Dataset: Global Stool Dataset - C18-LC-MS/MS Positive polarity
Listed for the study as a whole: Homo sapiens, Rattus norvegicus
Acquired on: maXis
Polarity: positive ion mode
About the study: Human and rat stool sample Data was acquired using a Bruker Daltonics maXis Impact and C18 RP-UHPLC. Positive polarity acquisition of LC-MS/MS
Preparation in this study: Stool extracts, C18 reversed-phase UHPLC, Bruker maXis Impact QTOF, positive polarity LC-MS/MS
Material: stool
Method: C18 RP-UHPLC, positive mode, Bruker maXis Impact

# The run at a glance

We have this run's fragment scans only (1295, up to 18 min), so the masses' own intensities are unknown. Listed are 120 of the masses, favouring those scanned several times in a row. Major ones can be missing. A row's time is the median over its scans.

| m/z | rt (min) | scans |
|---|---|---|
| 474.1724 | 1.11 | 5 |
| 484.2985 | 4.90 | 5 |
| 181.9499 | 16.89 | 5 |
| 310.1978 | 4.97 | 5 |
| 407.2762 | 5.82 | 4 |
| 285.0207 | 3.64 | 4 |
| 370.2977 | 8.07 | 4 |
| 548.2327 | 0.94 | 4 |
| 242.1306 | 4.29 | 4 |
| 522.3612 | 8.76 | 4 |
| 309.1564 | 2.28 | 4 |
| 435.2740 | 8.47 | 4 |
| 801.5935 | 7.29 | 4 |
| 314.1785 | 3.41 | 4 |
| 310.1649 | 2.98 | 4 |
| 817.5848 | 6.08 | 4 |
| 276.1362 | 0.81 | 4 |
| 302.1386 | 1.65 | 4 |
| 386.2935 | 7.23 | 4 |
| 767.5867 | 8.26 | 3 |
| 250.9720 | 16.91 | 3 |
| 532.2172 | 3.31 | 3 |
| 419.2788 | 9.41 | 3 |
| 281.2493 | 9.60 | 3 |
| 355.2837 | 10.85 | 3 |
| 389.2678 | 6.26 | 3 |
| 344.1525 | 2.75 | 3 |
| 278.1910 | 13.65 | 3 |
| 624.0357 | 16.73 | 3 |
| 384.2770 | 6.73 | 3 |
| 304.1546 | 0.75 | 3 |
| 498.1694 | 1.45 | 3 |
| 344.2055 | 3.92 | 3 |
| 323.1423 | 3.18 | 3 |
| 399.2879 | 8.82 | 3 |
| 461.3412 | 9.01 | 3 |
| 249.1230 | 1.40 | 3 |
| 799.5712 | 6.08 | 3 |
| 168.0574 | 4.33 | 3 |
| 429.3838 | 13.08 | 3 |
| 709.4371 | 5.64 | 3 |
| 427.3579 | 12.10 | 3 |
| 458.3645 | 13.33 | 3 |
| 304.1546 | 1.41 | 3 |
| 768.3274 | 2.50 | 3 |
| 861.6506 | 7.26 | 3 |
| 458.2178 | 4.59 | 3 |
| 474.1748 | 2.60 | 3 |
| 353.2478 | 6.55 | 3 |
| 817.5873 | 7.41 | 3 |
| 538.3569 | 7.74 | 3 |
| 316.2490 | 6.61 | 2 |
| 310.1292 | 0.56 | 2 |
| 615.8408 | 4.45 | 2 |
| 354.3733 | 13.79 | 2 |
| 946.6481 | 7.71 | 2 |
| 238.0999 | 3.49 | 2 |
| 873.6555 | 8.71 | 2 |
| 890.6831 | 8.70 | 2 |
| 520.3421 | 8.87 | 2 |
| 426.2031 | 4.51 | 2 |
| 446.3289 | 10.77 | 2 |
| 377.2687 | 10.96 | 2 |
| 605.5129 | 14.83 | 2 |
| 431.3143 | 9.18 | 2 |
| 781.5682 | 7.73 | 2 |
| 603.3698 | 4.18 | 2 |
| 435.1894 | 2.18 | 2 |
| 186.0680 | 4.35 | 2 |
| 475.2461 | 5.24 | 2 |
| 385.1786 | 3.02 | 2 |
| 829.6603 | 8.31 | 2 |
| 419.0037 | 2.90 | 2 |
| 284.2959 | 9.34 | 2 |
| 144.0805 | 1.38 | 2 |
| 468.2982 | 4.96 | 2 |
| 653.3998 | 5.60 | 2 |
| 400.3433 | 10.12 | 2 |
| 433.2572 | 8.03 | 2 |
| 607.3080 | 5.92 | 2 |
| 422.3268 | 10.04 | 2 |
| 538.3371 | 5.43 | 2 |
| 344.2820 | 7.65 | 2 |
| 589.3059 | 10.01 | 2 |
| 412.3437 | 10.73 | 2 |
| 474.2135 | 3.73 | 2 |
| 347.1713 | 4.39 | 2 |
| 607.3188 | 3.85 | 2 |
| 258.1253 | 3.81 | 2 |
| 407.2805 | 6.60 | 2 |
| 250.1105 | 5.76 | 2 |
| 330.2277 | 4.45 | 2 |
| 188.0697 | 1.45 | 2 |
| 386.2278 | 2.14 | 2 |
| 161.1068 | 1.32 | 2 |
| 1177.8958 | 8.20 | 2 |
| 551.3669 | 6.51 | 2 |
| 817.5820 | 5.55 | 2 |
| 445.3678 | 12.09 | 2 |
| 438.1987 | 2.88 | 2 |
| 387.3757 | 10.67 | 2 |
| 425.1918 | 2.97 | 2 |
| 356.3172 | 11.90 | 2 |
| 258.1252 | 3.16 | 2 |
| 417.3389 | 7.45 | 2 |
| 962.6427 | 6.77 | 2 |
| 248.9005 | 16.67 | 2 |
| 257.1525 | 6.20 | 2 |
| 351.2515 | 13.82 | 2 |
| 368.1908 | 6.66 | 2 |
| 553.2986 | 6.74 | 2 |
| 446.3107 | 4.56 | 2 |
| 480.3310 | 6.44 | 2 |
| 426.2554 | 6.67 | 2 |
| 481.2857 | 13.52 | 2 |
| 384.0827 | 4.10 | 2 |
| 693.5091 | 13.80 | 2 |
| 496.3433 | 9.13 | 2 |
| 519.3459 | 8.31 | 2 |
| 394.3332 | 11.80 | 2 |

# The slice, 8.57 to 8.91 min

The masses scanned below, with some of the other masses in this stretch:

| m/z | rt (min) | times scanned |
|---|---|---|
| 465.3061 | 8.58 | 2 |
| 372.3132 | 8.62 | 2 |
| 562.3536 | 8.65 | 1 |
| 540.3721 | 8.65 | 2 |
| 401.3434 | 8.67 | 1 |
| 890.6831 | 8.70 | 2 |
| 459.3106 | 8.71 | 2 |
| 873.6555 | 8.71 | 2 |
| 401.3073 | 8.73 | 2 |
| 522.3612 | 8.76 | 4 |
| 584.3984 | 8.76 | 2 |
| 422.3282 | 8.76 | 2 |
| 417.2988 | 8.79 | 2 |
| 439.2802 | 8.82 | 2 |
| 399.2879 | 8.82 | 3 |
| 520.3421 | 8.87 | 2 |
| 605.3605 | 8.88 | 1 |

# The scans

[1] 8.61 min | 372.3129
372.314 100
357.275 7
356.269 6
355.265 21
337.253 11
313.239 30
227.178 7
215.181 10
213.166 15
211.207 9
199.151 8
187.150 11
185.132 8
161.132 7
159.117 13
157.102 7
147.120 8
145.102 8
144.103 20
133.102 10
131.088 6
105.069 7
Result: Tentative composition C21H42NO4+. This scan alone may not settle the call.
Annotated peaks: 372.314 C21H42NO4+ (precursor) | 313.239 C18H33O4+ loss of C3H9N | 211.207 C14H27O+ loss of C7H15NO3 | 185.132 C14H17+ | 161.132 C12H17+ | 159.117 C12H15+ | 157.102 C12H13+ | 145.102 C11H13+ | 144.103 C7H14NO2+ | 133.102 C10H13+ | 105.069 C8H9+

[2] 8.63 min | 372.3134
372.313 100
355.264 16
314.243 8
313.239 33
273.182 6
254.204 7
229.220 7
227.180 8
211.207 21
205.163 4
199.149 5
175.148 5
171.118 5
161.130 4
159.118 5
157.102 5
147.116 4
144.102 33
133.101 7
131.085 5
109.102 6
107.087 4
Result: Tentative composition C21H42NO4+.
Annotated peaks: 372.313 C21H42NO4+ (precursor) | 313.239 C18H33O4+ loss of C3H9N | 211.207 C14H27O+ loss of C7H15NO3 | 199.149 C15H19+ | 175.148 C13H19+ | 171.118 C13H15+ | 159.118 C12H15+ | 157.102 C12H13+ | 147.116 C11H15+ | 144.102 C7H14NO2+ | 133.101 C10H13+ | 131.085 C10H11+ | 109.102 C8H13+

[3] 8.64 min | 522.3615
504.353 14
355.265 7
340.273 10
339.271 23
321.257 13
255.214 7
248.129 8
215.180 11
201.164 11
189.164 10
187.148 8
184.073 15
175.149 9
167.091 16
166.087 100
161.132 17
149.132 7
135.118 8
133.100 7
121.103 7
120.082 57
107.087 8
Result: Ion C33H48NO4+, likely [M+H-H2O]+ of C33H49NO5; structure open. Likely class: Steroids and steroid derivatives.
Ranked candidates: Phe-DCA, CC(CCC(=O)NC(Cc1ccccc1)C(=O)O)C1CCC2C3CCC4CC(O)CCC4(C)C3CC(O)C12C as [M+H-H2O]+: 0.10 | CC(CCC(=O)NC(Cc1ccccc1)C(=O)O)C1CCC2C3CC=C4CC(O)CCC4(C)C3CCC12C as [M+H]+: 0.09 | Phenylalanine conjugated chenodeoxycholic acid, CC(CCC(=O)NC(Cc1ccccc1)C(=O)O)C1CCC2C3C(O)CC4CC(O)CCC4(C)C3CCC12C as [M+H-H2O]+: 0.05 | other: 0.76
Annotated peaks: 504.353 C33H46NO3+ loss of H2O | 355.265 C24H35O2+ loss of C9H13NO2 | 339.271 C24H35O+ loss of C9H13NO3 | 321.257 C24H33+ | 255.214 C19H27+ | 248.129 C14H18NO3+ | 215.180 C16H23+ | 201.164 C15H21+ | 189.164 C14H21+ | 187.148 C14H19+ | 175.149 C13H19+ | 166.087 C9H12NO2+ | 161.132 C12H17+ | 149.132 C11H17+ | 135.118 C10H15+ | 133.100 C10H13+ | 121.103 C9H13+ | 120.082 C8H10N+ | 107.087 C8H11+

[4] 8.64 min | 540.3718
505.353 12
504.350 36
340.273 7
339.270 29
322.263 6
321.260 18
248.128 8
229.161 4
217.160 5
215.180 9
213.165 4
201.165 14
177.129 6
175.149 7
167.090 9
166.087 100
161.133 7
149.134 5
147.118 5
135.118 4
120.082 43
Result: Tentatively Phe-DCA, CC(CCC(=O)NC(Cc1ccccc1)C(=O)O)C1CCC2C3CCC4CC(O)CCC4(C)C3CC(O)C12C (C33H49NO5, [M+H]+). Likely class: Steroids and steroid derivatives.
Ranked candidates for C33H49NO5 [M+H]+: Phe-DCA, CC(CCC(=O)NC(Cc1ccccc1)C(=O)O)C1CCC2C3CCC4CC(O)CCC4(C)C3CC(O)C12C: 0.65 | Phenylalanine conjugated chenodeoxycholic acid, CC(CCC(=O)NC(Cc1ccccc1)C(=O)O)C1CCC2C3C(O)CC4CC(O)CCC4(C)C3CCC12C: 0.04 | other: 0.31
Annotated peaks: 504.350 C33H46NO3+ loss of 2 H2O | 339.270 C24H35O+ | 248.128 C14H18NO3+ | 229.161 C16H21O+ | 217.160 C15H21O+ | 215.180 C16H23+ | 213.165 C16H21+ | 201.165 C15H21+ | 177.129 C12H17O+ | 175.149 C13H19+ | 166.087 C9H12NO2+ | 161.133 C12H17+ | 149.134 C11H17+ | 147.118 C11H15+ | 135.118 C10H15+ | 120.082 C8H10N+

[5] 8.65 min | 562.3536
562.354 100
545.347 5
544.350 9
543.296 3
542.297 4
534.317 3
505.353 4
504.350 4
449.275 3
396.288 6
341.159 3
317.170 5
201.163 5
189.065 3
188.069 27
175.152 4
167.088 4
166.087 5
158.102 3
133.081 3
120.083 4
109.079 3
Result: Appears at about the same time as scan 4, and together they fit one molecule, C33H49NO5, as [M+H]+ there and [M+Na]+ here. Tentatively Phe-DCA, CC(CCC(=O)NC(Cc1ccccc1)C(=O)O)C1CCC2C3CCC4CC(O)CCC4(C)C3CC(O)C12C (C33H49NO5, [M+Na]+). Likely class: Steroids and steroid derivatives. This ion alone may not settle the call.
Annotated peaks: 562.354 C33H49NNaO5+ (precursor) | 534.317 C31H45NNaO5+ loss of C2H4 | 317.170 C17H26NaO4+ | 166.087 C9H12NO2+

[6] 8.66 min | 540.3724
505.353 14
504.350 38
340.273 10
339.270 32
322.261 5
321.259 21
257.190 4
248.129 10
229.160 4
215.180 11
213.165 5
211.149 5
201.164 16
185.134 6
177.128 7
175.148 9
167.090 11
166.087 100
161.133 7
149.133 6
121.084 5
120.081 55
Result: Tentatively Phe-DCA, CC(CCC(=O)NC(Cc1ccccc1)C(=O)O)C1CCC2C3CCC4CC(O)CCC4(C)C3CC(O)C12C (C33H49NO5, [M+H]+). Likely class: Steroids and steroid derivatives.
Ranked candidates for C33H49NO5 [M+H]+: Phe-DCA, CC(CCC(=O)NC(Cc1ccccc1)C(=O)O)C1CCC2C3CCC4CC(O)CCC4(C)C3CC(O)C12C: 0.65 | Phenylalanine conjugated chenodeoxycholic acid, CC(CCC(=O)NC(Cc1ccccc1)C(=O)O)C1CCC2C3C(O)CC4CC(O)CCC4(C)C3CCC12C: 0.04 | other: 0.31
Annotated peaks: 504.350 C33H46NO3+ loss of 2 H2O | 339.270 C24H35O+ | 321.259 C24H33+ | 257.190 C18H25O+ | 248.129 C14H18NO3+ | 229.160 C16H21O+ | 215.180 C16H23+ | 213.165 C16H21+ | 211.149 C16H19+ | 201.164 C15H21+ | 185.134 C14H17+ | 177.128 C12H17O+ | 175.148 C13H19+ | 166.087 C9H12NO2+ | 161.133 C12H17+ | 149.133 C11H17+ | 120.081 C8H10N+

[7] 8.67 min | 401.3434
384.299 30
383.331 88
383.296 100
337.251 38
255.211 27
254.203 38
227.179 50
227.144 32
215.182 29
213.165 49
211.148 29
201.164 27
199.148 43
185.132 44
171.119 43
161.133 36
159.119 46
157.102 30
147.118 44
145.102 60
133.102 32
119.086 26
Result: Ion formula C27H45O2+; adduct and structure open. Likely class: Steroids and steroid derivatives.
Annotated peaks: 383.331 C27H43O+ loss of H2O | 255.211 C19H27+ loss of C8H18O2 | 227.179 C17H23+ loss of C10H22O2 | 215.182 C16H23+ loss of C11H22O2 | 213.165 C16H21+ loss of C11H24O2 | 211.148 C16H19+ | 201.164 C15H21+ | 199.148 C15H19+ | 185.132 C14H17+ | 161.133 C12H17+ | 157.102 C12H13+ | 147.118 C11H15+ | 145.102 C11H13+ | 133.102 C10H13+ | 119.086 C9H11+

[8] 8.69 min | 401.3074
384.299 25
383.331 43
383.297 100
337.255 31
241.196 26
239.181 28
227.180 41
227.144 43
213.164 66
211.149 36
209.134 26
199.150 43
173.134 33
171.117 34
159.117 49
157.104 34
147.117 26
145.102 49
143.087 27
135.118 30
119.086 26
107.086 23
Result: Tentatively CCOC(=O)CCC(C)C1CCC2C3C(O)CC4CC(O)CCC4(C)C3CC(O)C12C (C26H44O5, [M+H-2H2O]+). Likely class: Steroids and steroid derivatives.
Ranked candidates for C26H44O5 [M+H-2H2O]+: CCOC(=O)CCC(C)C1CCC2C3C(O)CC4CC(O)CCC4(C)C3CC(O)C12C: 0.67 | Dihomocholic acid, CC(CCCCC(=O)O)C1CCC2C3C(O)CC4CC(O)CCC4(C)C3CC(O)C12C: 0.03 | other: 0.30
Annotated peaks: 383.297 C26H39O2+ loss of H2O | 337.255 C24H33O+ | 241.196 C18H25+ loss of C8H16O3 | 239.181 C18H23+ loss of C8H18O3 | 227.180 C17H23+ loss of C9H18O3 | 227.144 C16H19O+ loss of C10H22O2 | 213.164 C16H21+ loss of C10H20O3 | 211.149 C16H19+ loss of C10H22O3 | 209.134 C16H17+ | 173.134 C13H17+ | 171.117 C13H15+ | 159.117 C12H15+ | 147.117 C11H15+ | 145.102 C11H13+ | 143.087 C11H11+ | 135.118 C10H15+ | 119.086 C9H11+ | 107.086 C8H11+

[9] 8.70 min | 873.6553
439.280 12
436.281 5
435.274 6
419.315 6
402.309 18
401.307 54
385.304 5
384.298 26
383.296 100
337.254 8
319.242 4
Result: Elutes with scan 8, and the two masses fit one molecule, C26H44O5, as [M+H-2H2O]+ there and [2M+H]+ here. That would make the ion C52H89O10+.
Annotated peaks: 439.280 C28H39O4+ | 435.274 C25H39O6+ | 419.315 C26H43O4+ | 401.307 C26H41O3+ | 383.296 C26H39O2+ | 337.254 C24H33O+ | 319.242 C24H31+

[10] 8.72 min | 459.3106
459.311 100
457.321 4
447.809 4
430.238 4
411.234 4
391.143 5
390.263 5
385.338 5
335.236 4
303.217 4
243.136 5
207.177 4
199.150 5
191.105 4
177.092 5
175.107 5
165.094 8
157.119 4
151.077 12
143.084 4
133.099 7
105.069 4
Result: Tentative composition C28H43O5+. This scan alone may not settle the call.

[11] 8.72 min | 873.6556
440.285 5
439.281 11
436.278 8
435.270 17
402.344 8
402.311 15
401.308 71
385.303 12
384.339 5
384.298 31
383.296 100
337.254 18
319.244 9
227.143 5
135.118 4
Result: Appears at about the same time as scan 8, and together they fit one molecule, C26H44O5, as [M+H-2H2O]+ there and [2M+H]+ here. The ion is then C52H89O10+.
Annotated peaks: 439.281 C28H39O4+ | 401.308 C26H41O3+ | 383.296 C26H39O2+ | 319.244 C24H31+ | 227.143 C16H19O+ | 135.118 C10H15+

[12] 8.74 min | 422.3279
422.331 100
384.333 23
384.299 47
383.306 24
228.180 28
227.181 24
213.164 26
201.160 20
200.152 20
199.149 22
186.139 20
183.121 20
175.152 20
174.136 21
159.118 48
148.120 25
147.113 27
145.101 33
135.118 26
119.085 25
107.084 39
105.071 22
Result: Tentative composition C25H44NO4+.
Annotated peaks: 422.331 C25H44NO4+ (precursor) | 227.181 C17H23+ | 213.164 C16H21+ | 199.149 C15H19+ | 159.118 C12H15+ | 145.101 C11H13+ | 135.118 C10H15+ | 119.085 C9H11+ | 105.071 C8H9+

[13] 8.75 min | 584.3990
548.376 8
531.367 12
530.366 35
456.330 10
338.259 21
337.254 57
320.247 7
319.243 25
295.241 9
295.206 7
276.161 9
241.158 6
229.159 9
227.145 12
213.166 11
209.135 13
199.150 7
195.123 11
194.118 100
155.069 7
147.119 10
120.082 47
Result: [M+H]+ of C35H53NO6, probably CCOC(=O)C(Cc1ccccc1)NC(=O)CCC(C)C1CCC2C3C(O)CC4CC(O)CCC4(C)C3CC(O)C12C. Likely class: Steroids and steroid derivatives.
Ranked candidates for C35H53NO6 [M+H]+: CCOC(=O)C(Cc1ccccc1)NC(=O)CCC(C)C1CCC2C3C(O)CC4CC(O)CCC4(C)C3CC(O)C12C: 0.70 | other: 0.30
Annotated peaks: 548.376 C35H50NO4+ loss of 2 H2O | 530.366 C35H48NO3+ loss of 3 H2O | 337.254 C24H33O+ | 319.243 C24H31+ | 295.241 C22H31+ | 295.206 C21H27O+ | 276.161 C16H22NO3+ from *C(C)CCC(=O)NC(Cc1ccccc1)C(=O)OCC | 241.158 C17H21O+ | 229.159 C16H21O+ | 227.145 C16H19O+ | 209.135 C16H17+ | 199.150 C15H19+ | 194.118 C11H16NO2+ from *NC(Cc1ccccc1)C(=O)OCC | 155.069 C8H11O3+ | 120.082 C8H10N+ phenylalanine immonium

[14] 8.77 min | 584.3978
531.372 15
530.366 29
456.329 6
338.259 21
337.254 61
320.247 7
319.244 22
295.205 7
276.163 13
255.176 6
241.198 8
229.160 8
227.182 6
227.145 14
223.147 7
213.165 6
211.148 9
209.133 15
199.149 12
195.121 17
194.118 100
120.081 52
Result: [M+H]+ of C35H53NO6, probably CCOC(=O)C(Cc1ccccc1)NC(=O)CCC(C)C1CCC2C3C(O)CC4CC(O)CCC4(C)C3CC(O)C12C. Likely class: Steroids and steroid derivatives.
Ranked candidates for C35H53NO6 [M+H]+: CCOC(=O)C(Cc1ccccc1)NC(=O)CCC(C)C1CCC2C3C(O)CC4CC(O)CCC4(C)C3CC(O)C12C: 0.70 | other: 0.30
Annotated peaks: 531.372 C32H51O6+ loss of C3H3N | 530.366 C35H48NO3+ loss of 3 H2O | 337.254 C24H33O+ | 319.244 C24H31+ | 295.205 C21H27O+ | 255.176 C18H23O+ | 241.198 C18H25+ | 229.160 C16H21O+ | 227.145 C16H19O+ | 223.147 C17H19+ | 213.165 C16H21+ | 211.148 C16H19+ | 209.133 C16H17+ | 199.149 C15H19+ | 194.118 C11H16NO2+ from *NC(Cc1ccccc1)C(=O)OCC | 120.081 C8H10N+ phenylalanine immonium

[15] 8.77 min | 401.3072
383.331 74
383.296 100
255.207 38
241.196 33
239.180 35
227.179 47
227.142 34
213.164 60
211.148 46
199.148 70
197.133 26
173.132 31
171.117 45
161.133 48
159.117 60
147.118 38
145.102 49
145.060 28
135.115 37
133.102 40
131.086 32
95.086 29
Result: Tentatively CCOC(=O)CCC(C)C1CCC2C3C(O)CC4CC(O)CCC4(C)C3CC(O)C12C (C26H44O5, [M+H-2H2O]+). Likely class: Steroids and steroid derivatives.
Ranked candidates for C26H44O5 [M+H-2H2O]+: CCOC(=O)CCC(C)C1CCC2C3C(O)CC4CC(O)CCC4(C)C3CC(O)C12C: 0.67 | Dihomocholic acid, CC(CCCCC(=O)O)C1CCC2C3C(O)CC4CC(O)CCC4(C)C3CC(O)C12C: 0.03 | other: 0.30
Annotated peaks: 383.296 C26H39O2+ loss of H2O | 241.196 C18H25+ loss of C8H16O3 | 239.180 C18H23+ loss of C8H18O3 | 227.179 C17H23+ loss of C9H18O3 | 227.142 C16H19O+ loss of C10H22O2 | 213.164 C16H21+ loss of C10H20O3 | 211.148 C16H19+ loss of C10H22O3 | 199.148 C15H19+ | 197.133 C15H17+ | 173.132 C13H17+ | 171.117 C13H15+ | 161.133 C12H17+ | 159.117 C12H15+ | 147.118 C11H15+ | 145.102 C11H13+ | 135.115 C10H15+ | 133.102 C10H13+ | 131.086 C10H11+ | 95.086 C7H11+

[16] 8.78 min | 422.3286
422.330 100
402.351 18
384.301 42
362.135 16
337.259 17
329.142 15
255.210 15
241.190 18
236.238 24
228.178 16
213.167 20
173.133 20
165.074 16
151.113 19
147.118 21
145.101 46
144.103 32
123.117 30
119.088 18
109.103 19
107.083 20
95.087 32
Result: Tentative composition C25H44NO4+.

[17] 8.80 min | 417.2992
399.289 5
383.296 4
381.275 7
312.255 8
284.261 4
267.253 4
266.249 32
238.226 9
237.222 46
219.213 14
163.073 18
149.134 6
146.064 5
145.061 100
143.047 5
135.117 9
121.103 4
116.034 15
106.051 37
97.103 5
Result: Ion C21H41N2O6+, likely [M+H]+ of C21H40N2O6; structure open.
Ranked candidates for C21H40N2O6 [M+H]+: CCCCCCCCCCCCCC(O)CC(=O)NCC(=O)NC(CO)C(=O)O (in silico): 0.15 | CC(C)CCCCCCCCCCC(O)CC(=O)NCC(=O)NC(CO)C(=O)O (in silico): 0.06 | other: 0.79
Annotated peaks: 399.289 C21H39N2O5+ loss of H2O | 381.275 C21H37N2O4+ loss of 2 H2O | 312.255 C18H34NO3+ loss of C3H7NO3 | 284.261 C17H34NO2+ loss of C4H7NO4 | 266.249 C17H32NO+ loss of C4H9NO5 | 237.222 C16H29O+ loss of C5H12N2O5 | 219.213 C16H27+ loss of C5H14N2O6 | 163.073 C5H11N2O4+ | 149.134 C11H17+ | 145.061 C5H9N2O3+ | 143.047 C5H7N2O3+ | 135.117 C10H15+ | 121.103 C9H13+ | 116.034 C4H6NO3+ | 106.051 C3H8NO3+

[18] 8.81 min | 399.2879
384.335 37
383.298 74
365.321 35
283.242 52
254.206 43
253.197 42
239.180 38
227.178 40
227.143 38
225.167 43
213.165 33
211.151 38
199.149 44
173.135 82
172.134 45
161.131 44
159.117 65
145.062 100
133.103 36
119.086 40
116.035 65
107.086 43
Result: Tentative composition C26H39O3+.
Annotated peaks: 283.242 C21H31+ loss of C5H8O3 | 253.197 C19H25+ loss of C7H14O3 | 239.180 C18H23+ loss of C8H16O3 | 227.178 C17H23+ loss of C9H16O3 | 227.143 C16H19O+ loss of C10H20O2 | 213.165 C16H21+ loss of C10H18O3 | 199.149 C15H19+ | 161.131 C12H17+ | 159.117 C12H15+ | 133.103 C10H13+ | 119.086 C9H11+ | 107.086 C8H11+

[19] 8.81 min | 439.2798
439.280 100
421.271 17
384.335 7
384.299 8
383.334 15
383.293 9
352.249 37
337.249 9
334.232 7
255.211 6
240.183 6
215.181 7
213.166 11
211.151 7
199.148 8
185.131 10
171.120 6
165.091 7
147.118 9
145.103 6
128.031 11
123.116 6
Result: Elutes with scan 17, and together they fit one molecule, C21H40N2O6, as [M+H]+ there and [M+Na]+ here. The ion is then C21H40N2NaO6+.
Annotated peaks: 439.280 C21H40N2NaO6+ (precursor) | 421.271 C21H38N2NaO5+ loss of H2O | 334.232 C18H33NNaO3+ loss of C3H7NO3 | 255.211 C19H27+ | 215.181 C16H23+ | 199.148 C15H19+ | 165.091 C10H13O2+ | 147.118 C11H15+ | 145.103 C11H13+ | 128.031 C3H7NNaO3+ | 123.116 C9H15+

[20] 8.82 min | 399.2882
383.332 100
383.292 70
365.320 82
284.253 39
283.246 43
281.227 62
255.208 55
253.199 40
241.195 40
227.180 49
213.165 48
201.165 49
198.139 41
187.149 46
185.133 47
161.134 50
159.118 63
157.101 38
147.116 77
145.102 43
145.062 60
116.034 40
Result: Tentative composition C26H39O3+.
Annotated peaks: 281.227 C21H29+ loss of C5H10O3 | 255.208 C19H27+ loss of C7H12O3 | 241.195 C18H25+ loss of C8H14O3 | 227.180 C17H23+ loss of C9H16O3 | 213.165 C16H21+ loss of C10H18O3 | 201.165 C15H21+ loss of C11H18O3 | 187.149 C14H19+ | 185.133 C14H17+ | 161.134 C12H17+ | 159.118 C12H15+ | 157.101 C12H13+ | 147.116 C11H15+ | 145.102 C11H13+

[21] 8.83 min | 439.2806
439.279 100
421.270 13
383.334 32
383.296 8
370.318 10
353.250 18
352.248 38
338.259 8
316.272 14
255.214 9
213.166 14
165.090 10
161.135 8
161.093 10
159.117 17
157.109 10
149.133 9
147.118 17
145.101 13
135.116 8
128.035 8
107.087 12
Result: Comes out with scan 17, and the two masses fit one molecule, C21H40N2O6, as [M+H]+ there and [M+Na]+ here. That would make the ion C21H40N2NaO6+.
Annotated peaks: 439.279 C21H40N2NaO6+ (precursor) | 421.270 C21H38N2NaO5+ loss of H2O | 255.214 C19H27+ | 213.166 C16H21+ | 159.117 C12H15+ | 149.133 C11H17+ | 147.118 C11H15+ | 145.101 C11H13+ | 135.116 C10H15+ | 128.035 C5H6NO3+ | 107.087 C8H11+

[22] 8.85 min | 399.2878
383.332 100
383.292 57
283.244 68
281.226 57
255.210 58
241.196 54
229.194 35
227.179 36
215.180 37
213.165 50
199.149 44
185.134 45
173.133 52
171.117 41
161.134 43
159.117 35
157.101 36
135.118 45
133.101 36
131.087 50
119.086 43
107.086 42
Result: Tentative composition C26H39O3+. This scan alone may not settle the call.
Annotated peaks: 283.244 C21H31+ loss of C5H8O3 | 281.226 C21H29+ loss of C5H10O3 | 255.210 C19H27+ loss of C7H12O3 | 241.196 C18H25+ loss of C8H14O3 | 229.194 C17H25+ loss of C9H14O3 | 227.179 C17H23+ loss of C9H16O3 | 215.180 C16H23+ loss of C10H16O3 | 213.165 C16H21+ loss of C10H18O3 | 199.149 C15H19+ | 185.134 C14H17+ | 173.133 C13H17+ | 171.117 C13H15+ | 161.134 C12H17+ | 159.117 C12H15+ | 157.101 C12H13+ | 135.118 C10H15+ | 133.101 C10H13+ | 131.087 C10H11+ | 119.086 C9H11+ | 107.086 C8H11+

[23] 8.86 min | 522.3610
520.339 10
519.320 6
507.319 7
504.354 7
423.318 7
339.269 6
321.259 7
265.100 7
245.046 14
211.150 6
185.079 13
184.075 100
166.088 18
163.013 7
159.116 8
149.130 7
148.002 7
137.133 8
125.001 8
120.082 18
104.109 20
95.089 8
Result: Tentative composition C26H53NO7P+. This scan alone may not settle the call.
Annotated peaks: 321.259 C17H38O3P+ | 211.150 C16H19+ | 166.088 C9H12NO2+ | 159.116 C12H15+ | 137.133 C10H17+ | 125.001 C2H6O4P+ | 120.082 C8H10N+ | 104.109 C5H14NO+

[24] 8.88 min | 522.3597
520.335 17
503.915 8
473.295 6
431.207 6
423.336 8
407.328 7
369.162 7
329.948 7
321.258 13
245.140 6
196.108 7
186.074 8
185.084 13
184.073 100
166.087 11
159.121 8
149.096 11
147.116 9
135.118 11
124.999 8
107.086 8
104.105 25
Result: Tentative composition C26H53NO7P+. Likely class: Glycerophospholipids.
Annotated peaks: 407.328 C22H48O4P+ loss of C4H5NO3 | 321.258 C17H38O3P+ | 196.108 C7H19NO3P+ | 184.073 C5H15NO4P+ | 166.087 C9H12NO2+ | 149.096 C10H13O+ | 147.116 C11H15+ | 135.118 C10H15+ | 124.999 C2H6O4P+ | 107.086 C8H11+ | 104.105 C5H14NO+

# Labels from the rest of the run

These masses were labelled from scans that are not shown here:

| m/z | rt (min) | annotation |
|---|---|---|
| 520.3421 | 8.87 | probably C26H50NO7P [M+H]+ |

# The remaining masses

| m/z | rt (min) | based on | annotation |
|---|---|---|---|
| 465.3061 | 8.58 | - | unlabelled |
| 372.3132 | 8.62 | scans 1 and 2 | tentatively C21H42NO4+ |
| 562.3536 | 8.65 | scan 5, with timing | probably [M+Na]+ of the molecule that gives 540.3721 (tentatively Phe-DCA) |
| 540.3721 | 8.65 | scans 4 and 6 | tentatively Phe-DCA, C33H49NO5 [M+H]+ |
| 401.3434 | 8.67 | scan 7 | C27H45O2+ |
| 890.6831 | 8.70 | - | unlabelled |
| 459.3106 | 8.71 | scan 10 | tentatively C28H43O5+ |
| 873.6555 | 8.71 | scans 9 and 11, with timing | probably [2M+H]+ of the molecule that gives 401.3073 (C26H44O5) |
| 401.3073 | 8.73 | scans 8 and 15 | tentatively CCOC(=O)CCC(C)C1CCC2C3C(O)CC4CC(O)CCC4(C)C3CC(O)C12C, C26H44O5 [M+H-2H2O]+ |
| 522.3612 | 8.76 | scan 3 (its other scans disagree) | probably C33H49NO5 [M+H-H2O]+ |
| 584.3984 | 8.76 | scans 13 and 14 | likely CCOC(=O)C(Cc1ccccc1)NC(=O)CCC(C)C1CCC2C3C(O)CC4CC(O)CCC4(C)C3CC(O)C12C, C35H53NO6 [M+H]+ |
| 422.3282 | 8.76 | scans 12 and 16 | tentatively C25H44NO4+ |
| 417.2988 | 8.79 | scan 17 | probably C21H40N2O6 [M+H]+ |
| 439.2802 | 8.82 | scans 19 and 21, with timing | probably [M+Na]+ of the molecule that gives 417.2988 (C21H40N2O6) |
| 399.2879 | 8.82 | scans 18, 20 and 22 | tentatively C26H39O3+ |
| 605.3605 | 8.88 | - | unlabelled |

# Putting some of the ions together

- At 8.65 min, 2 masses probably come from one molecule, tentatively Phe-DCA (C33H49NO5): 540.3721 [M+H]+ and 562.3536 [M+Na]+.
- At 8.73 min, 2 masses probably come from one molecule, tentatively CCOC(=O)CCC(C)C1CCC2C3C(O)CC4CC(O)CCC4(C)C3CC(O)C12C (C26H44O5): 401.3073 [M+H-2H2O]+ and 873.6555 [2M+H]+.
- At 8.79 min, 2 masses probably come from one molecule, C21H40N2O6: 417.2988 [M+H]+ and 439.2802 [M+Na]+.